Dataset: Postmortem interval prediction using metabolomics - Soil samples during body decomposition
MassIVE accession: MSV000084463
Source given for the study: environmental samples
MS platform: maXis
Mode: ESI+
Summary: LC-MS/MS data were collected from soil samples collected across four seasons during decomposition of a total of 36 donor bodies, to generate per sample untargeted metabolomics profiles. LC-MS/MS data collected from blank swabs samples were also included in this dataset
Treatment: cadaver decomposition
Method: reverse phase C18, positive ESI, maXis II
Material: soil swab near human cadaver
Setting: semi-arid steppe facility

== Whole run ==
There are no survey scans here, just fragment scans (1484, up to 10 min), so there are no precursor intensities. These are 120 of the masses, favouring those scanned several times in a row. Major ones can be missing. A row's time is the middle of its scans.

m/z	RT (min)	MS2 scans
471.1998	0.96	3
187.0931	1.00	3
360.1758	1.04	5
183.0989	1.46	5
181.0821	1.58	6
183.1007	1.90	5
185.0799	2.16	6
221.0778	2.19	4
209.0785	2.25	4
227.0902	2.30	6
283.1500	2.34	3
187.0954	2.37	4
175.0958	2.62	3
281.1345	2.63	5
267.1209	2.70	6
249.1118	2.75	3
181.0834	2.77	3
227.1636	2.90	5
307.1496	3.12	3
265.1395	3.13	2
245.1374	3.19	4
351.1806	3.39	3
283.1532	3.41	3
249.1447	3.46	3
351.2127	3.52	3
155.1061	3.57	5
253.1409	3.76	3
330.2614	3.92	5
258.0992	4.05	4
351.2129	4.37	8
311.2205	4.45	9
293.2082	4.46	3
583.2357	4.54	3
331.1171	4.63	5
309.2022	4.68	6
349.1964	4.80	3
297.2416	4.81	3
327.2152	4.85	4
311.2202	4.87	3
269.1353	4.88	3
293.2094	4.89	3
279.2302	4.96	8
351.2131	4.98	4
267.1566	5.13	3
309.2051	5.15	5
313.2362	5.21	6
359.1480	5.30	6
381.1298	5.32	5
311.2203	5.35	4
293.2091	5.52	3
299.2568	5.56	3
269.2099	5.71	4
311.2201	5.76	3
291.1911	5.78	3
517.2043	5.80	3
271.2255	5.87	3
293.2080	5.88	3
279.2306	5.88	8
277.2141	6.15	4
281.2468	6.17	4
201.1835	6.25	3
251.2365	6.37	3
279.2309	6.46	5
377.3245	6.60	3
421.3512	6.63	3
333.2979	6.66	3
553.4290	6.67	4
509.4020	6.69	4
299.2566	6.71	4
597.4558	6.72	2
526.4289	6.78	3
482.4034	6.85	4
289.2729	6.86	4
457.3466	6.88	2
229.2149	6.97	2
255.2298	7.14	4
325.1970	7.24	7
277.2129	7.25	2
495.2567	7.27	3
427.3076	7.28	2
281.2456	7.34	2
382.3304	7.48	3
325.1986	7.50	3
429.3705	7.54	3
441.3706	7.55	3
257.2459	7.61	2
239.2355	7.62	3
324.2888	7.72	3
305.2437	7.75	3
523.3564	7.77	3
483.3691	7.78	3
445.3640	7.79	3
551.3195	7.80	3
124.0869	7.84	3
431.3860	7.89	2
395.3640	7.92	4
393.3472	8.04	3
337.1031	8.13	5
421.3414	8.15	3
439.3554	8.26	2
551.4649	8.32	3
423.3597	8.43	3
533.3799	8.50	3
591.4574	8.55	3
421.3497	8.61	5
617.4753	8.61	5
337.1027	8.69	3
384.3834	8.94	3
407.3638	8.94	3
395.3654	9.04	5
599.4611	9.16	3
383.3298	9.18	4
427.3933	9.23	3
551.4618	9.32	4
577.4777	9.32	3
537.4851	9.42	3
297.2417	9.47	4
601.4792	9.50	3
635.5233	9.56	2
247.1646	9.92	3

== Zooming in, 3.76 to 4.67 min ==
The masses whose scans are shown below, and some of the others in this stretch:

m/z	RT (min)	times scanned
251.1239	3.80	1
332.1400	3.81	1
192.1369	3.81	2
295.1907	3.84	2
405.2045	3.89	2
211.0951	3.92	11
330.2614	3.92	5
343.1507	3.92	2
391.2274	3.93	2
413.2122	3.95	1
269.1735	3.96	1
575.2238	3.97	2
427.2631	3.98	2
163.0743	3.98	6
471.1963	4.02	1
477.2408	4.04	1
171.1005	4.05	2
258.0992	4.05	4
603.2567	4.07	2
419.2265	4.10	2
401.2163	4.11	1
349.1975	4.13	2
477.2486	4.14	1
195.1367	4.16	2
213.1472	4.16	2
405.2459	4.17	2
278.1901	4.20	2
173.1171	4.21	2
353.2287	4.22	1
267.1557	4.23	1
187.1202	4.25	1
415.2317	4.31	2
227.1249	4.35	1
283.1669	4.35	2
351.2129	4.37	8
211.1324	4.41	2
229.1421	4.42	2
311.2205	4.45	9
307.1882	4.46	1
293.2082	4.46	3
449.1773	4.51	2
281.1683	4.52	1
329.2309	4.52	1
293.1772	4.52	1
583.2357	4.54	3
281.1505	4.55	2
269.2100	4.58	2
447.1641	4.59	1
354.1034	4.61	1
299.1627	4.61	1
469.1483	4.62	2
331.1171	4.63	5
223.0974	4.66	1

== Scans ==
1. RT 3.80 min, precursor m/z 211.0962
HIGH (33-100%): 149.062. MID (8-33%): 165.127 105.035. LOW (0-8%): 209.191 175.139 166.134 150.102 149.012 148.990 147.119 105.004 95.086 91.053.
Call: Ion formula probably C11H15O4+. Much of the strong signal is not assigned to this ion.

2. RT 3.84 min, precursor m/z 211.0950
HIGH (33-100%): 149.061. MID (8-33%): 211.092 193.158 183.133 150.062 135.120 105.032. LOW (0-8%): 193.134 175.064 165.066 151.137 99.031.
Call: Likely 2-(2-Hydroxyethoxy)ethyl benzoate, O=C(OCCOCCO)c1ccccc1 (C11H14O4, [M+H]+). Class: Benzene and substituted derivatives. This scan alone may not settle the call.
Peaks:
  105.032 = C7H5O+ benzoyl
  149.061 = C9H9O2+ (C2H6O2 lost)
Possible structures for C11H14O4 [M+H]+ (probability):
  2-(2-Hydroxyethoxy)ethyl benzoate, O=C(OCCOCCO)c1ccccc1 (76%)
  something else (24%)

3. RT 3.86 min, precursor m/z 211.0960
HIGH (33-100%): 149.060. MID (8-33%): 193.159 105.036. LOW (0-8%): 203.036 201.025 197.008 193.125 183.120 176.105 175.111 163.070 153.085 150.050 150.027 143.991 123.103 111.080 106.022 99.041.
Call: Likely 2-(2-Hydroxyethoxy)ethyl benzoate, O=C(OCCOCCO)c1ccccc1 (C11H14O4, [M+H]+). This scan alone may not settle the call.
Peaks:
  111.080 = C7H11O+ (C4H4O3 lost)
  149.060 = C9H9O2+ (C2H6O2 lost)
Possible structures for C11H14O4 [M+H]+ (probability):
  2-(2-Hydroxyethoxy)ethyl benzoate, O=C(OCCOCCO)c1ccccc1 (77%)
  something else (23%)

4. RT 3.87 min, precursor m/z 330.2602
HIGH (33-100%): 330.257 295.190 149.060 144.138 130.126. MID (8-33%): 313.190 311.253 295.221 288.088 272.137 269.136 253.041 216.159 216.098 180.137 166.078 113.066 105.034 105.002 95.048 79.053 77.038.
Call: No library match. No formula scored well.

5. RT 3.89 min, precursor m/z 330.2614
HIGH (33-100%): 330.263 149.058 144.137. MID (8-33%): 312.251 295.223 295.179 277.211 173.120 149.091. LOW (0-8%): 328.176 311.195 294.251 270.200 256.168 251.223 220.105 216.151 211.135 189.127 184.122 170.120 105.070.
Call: Ion formula probably C18H36NO4+. This scan alone may not settle the call.

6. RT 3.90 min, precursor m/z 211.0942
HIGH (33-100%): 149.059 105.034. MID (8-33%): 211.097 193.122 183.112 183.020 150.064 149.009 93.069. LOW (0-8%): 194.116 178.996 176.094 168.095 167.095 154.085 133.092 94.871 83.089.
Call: Likely 2-(2-Hydroxyethoxy)ethyl benzoate, O=C(OCCOCCO)c1ccccc1 (C11H14O4, [M+H]+). This scan alone may not settle the call.
Peaks:
  93.069 = C7H9+ (C4H6O4 lost)
  105.034 = C7H5O+ benzoyl
  149.059 = C9H9O2+ (C2H6O2 lost)
  211.097 = C11H15O4+ (precursor)
Possible structures for C11H14O4 [M+H]+ (probability):
  2-(2-Hydroxyethoxy)ethyl benzoate, O=C(OCCOCCO)c1ccccc1 (75%)
  something else (25%)

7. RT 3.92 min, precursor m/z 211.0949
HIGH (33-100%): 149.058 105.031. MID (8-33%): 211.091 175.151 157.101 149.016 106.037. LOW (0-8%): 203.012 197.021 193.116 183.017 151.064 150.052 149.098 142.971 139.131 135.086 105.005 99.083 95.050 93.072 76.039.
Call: Likely 2-(2-Hydroxyethoxy)ethyl benzoate, O=C(OCCOCCO)c1ccccc1 (C11H14O4, [M+H]+). Class: Benzene and substituted derivatives. This scan alone may not settle the call.
Peaks:
  95.050 = C6H7O+ (C5H8O3 lost)
  149.058 = C9H9O2+ (C2H6O2 lost)
  149.098 = C10H13O+ (CH2O3 lost)
Possible structures for C11H14O4 [M+H]+ (probability):
  2-(2-Hydroxyethoxy)ethyl benzoate, O=C(OCCOCCO)c1ccccc1 (71%)
  something else (29%)

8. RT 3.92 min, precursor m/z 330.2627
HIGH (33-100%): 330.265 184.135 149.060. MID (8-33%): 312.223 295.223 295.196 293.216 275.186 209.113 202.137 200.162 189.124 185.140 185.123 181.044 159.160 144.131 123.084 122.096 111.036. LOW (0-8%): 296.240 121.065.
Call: Ion formula probably C18H36NO4+.

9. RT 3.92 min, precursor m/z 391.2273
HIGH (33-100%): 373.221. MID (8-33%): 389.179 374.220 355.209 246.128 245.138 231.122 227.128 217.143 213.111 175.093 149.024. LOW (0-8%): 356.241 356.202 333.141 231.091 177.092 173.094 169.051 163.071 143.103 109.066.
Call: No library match. No formula scored well. Neutral losses: 2 H2O to 355.209. Fragments with one fitting formula: 109.066 C7H9O+.

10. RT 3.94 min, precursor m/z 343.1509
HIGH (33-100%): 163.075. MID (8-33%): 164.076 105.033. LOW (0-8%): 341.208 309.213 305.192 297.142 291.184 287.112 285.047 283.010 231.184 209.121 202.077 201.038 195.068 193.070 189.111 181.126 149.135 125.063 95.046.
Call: [M+H]+ of C20H22O5; probably Di(propylene glycol) dibenzoate, CC(COCC(C)OC(=O)c1ccccc1)OC(=O)c1ccccc1 or a near isomer. This scan alone may not settle the call.
Peaks:
  105.033 = C7H5O+
  163.075 = C10H11O2+ (C10H12O3 lost)
Possible structures for C20H22O5 [M+H]+ (probability):
  Di(propylene glycol) dibenzoate, CC(COCC(C)OC(=O)c1ccccc1)OC(=O)c1ccccc1 (47%)
  2-(2-benzoyloxypropoxy)propyl benzoate, CC(COC(=O)c1ccccc1)OCC(C)OC(=O)c1ccccc1 (6%)
  3-(3-benzoyloxypropoxy)propyl benzoate, O=C(OCCCOCCCOC(=O)c1ccccc1)c1ccccc1 (5%)
  something else (42%)

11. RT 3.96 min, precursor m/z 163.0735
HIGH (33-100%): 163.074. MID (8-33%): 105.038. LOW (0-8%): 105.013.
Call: Ion formula C10H11O2+; adduct and structure open. This scan alone may not settle the call.

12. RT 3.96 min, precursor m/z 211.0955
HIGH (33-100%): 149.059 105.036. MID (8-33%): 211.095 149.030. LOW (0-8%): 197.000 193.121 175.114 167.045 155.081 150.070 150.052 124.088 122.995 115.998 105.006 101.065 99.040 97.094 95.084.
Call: Likely 2-(2-Hydroxyethoxy)ethyl benzoate, O=C(OCCOCCO)c1ccccc1 (C11H14O4, [M+H]+). Class: Benzene and substituted derivatives. This scan alone may not settle the call.
Peaks:
  149.059 = C9H9O2+ (C2H6O2 lost)
  211.095 = C11H15O4+ (precursor)
Possible structures for C11H14O4 [M+H]+ (probability):
  2-(2-Hydroxyethoxy)ethyl benzoate, O=C(OCCOCCO)c1ccccc1 (77%)
  something else (23%)

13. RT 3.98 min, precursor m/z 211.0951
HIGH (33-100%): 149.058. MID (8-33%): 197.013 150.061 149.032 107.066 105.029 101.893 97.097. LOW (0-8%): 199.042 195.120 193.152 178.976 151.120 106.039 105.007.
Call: [M+H]+ of C11H14O4; best candidate, uncertain: 2-(2-Hydroxyethoxy)ethyl benzoate, O=C(OCCOCCO)c1ccccc1. This scan alone may not settle the call.
Peaks:
  149.058 = C9H9O2+ (C2H6O2 lost)
Possible structures for C11H14O4 [M+H]+ (probability):
  2-(2-Hydroxyethoxy)ethyl benzoate, O=C(OCCOCCO)c1ccccc1 (51%)
  2-(1-hydroxyethoxy)ethyl benzoate, CC(O)OCCOC(=O)c1ccccc1 (3%)
  something else (46%)

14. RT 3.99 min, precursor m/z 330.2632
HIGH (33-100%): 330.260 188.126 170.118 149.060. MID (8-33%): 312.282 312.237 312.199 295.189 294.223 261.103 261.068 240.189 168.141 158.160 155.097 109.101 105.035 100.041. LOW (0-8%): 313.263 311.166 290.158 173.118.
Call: Ion formula probably C18H36NO4+. This scan alone may not settle the call.

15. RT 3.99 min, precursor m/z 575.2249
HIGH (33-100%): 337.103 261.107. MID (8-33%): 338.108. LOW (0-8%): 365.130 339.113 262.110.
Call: Ion formula probably C31H36NaO9+.
Peaks:
  261.107 = C13H18NaO4+
  337.103 = C18H18NaO5+

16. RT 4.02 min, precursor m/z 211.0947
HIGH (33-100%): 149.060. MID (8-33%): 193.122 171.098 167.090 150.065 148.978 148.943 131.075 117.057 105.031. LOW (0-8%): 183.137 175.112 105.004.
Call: Likely 2-(2-Hydroxyethoxy)ethyl benzoate, O=C(OCCOCCO)c1ccccc1 (C11H14O4, [M+H]+). Class: Benzene and substituted derivatives. This scan alone may not settle the call.
Peaks:
  149.060 = C9H9O2+ (C2H6O2 lost)
Possible structures for C11H14O4 [M+H]+ (probability):
  2-(2-Hydroxyethoxy)ethyl benzoate, O=C(OCCOCCO)c1ccccc1 (71%)
  something else (29%)

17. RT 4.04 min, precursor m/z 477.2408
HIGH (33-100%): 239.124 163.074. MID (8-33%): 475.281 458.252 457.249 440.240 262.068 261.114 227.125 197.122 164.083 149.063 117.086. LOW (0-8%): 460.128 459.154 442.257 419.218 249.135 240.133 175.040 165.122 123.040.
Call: C26H37O8+; most likely C13H18O4 as [2M+H]+. No structure assigned. This ion alone may not settle the call.
Peaks:
  163.074 = C10H11O2+
  175.040 = C10H7O3+
  227.125 = C12H19O4+
  249.135 = C11H21O6+
  261.114 = C15H17O4+

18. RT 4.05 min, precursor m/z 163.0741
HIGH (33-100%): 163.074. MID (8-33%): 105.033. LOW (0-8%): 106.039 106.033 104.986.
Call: C10H11O2+; most likely C10H10O2 as [M+H]+. No structure assigned.
Peaks:
  105.033 = C7H5O+ (C3H6O lost)
  163.074 = C10H11O2+ (precursor)
Possible structures for C10H10O2 [M+H]+ (probability):
  Allyl benzoate, C=CCOC(=O)c1ccccc1 (35%)
  Benzoylacetone, CC(=O)CC(=O)c1ccccc1 (6%)
  cyclopropyl benzoate, O=C(OC1CC1)c1ccccc1 (4%)
  something else (55%)

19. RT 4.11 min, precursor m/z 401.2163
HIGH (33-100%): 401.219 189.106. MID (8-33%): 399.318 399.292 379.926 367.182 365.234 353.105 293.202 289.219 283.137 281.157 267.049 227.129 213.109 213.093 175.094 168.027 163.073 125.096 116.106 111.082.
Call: Ion formula probably C20H33O8+. This ion alone may not settle the call.

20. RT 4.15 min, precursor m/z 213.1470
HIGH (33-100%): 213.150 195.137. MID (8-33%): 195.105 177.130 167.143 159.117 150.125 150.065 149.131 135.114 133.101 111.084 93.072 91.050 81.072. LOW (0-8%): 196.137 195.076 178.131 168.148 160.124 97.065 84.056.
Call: C12H21O3+; most likely C12H20O3 as [M+H]+. No structure assigned. This scan alone may not settle the call.
Peaks:
  93.072 = C7H9+ (C5H12O3 lost)
  97.065 = C6H9O+ (C6H12O2 lost)
  133.101 = C10H13+
  149.131 = C11H17+ (CH2O2 + H2O lost)
  159.117 = C12H15+ (3 H2O lost)
  167.143 = C11H19O+ (CH2O2 lost)
  195.137 = C12H19O2+ (H2O lost)
  213.150 = C12H21O3+ (precursor)

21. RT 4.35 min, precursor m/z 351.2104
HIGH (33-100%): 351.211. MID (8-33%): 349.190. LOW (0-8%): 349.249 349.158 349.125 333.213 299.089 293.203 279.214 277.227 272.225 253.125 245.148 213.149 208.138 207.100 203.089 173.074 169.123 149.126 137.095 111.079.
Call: Ion formula probably C18H32NaO5+. This ion alone may not settle the call.

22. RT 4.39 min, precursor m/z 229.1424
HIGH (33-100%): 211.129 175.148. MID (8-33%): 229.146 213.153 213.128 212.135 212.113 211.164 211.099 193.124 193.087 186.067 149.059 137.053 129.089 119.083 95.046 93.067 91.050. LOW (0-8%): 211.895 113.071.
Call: Ion formula probably C12H21O4+. This scan alone may not settle the call.

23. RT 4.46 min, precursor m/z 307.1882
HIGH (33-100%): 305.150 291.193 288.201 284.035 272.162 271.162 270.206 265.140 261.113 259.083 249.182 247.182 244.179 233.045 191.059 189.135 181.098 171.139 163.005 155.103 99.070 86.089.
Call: Ion formula probably C16H28NaO4+. This ion alone may not settle the call.

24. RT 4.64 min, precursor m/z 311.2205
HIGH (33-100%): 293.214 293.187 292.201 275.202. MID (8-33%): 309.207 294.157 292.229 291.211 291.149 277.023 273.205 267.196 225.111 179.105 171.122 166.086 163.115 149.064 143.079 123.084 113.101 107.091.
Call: Tentatively the lipid FA 18:3;O2 (C18H30O4, [M+H]+).

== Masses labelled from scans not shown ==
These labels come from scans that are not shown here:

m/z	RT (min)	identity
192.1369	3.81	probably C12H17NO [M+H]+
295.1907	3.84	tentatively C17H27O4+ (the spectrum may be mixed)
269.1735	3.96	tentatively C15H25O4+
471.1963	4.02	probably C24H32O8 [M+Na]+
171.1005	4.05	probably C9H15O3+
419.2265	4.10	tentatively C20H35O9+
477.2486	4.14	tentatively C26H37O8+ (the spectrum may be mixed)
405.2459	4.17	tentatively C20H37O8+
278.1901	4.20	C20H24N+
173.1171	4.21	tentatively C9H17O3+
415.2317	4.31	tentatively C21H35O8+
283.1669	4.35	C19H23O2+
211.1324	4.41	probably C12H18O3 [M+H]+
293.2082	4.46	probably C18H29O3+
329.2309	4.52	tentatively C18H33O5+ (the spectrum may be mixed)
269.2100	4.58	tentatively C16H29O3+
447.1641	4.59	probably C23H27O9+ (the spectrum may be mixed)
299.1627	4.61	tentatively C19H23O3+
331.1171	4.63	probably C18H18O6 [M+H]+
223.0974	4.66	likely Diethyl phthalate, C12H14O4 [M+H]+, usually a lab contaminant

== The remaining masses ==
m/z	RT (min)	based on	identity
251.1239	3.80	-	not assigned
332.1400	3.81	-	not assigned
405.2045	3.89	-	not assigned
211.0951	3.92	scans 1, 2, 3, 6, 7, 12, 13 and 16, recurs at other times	likely 2-(2-Hydroxyethoxy)ethyl benzoate, C11H14O4 [M+H]+, usually a lab contaminant (perhaps background, or a peak's tail)
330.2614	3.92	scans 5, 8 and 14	tentatively C18H36NO4+
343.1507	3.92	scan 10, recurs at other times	likely Di(propylene glycol) dibenzoate or an isomer, C20H22O5 [M+H]+, usually a lab contaminant (perhaps background, or a peak's tail)
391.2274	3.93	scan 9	not assigned
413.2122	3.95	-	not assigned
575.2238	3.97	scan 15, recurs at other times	tentatively C31H36NaO9+ (perhaps background, or a peak's tail)
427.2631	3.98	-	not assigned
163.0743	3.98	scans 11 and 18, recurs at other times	probably C10H10O2 [M+H]+ (perhaps background, or a peak's tail)
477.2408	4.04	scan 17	probably C13H18O4 [2M+H]+
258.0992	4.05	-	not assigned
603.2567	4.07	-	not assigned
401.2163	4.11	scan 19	tentatively C20H33O8+
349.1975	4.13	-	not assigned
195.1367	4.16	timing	probably [M+H-H2O]+ of the molecule that gives 213.1472 (C12H20O3)
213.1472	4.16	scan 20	probably C12H20O3 [M+H]+
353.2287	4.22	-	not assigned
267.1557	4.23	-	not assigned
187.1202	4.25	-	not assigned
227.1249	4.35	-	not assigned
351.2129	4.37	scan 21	tentatively C18H32NaO5+
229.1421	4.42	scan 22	tentatively C12H21O4+
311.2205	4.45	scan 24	tentatively FA 18:3;O2, C18H30O4 [M+H]+
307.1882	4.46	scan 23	tentatively C16H28NaO4+
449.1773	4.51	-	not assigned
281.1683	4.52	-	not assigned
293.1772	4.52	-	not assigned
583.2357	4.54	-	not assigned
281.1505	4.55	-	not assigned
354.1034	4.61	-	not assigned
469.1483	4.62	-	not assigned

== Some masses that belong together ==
- At 4.16 min, 2 masses probably come from one molecule, C12H20O3: 213.1472 [M+H]+ and 195.1367 [M+H-H2O]+.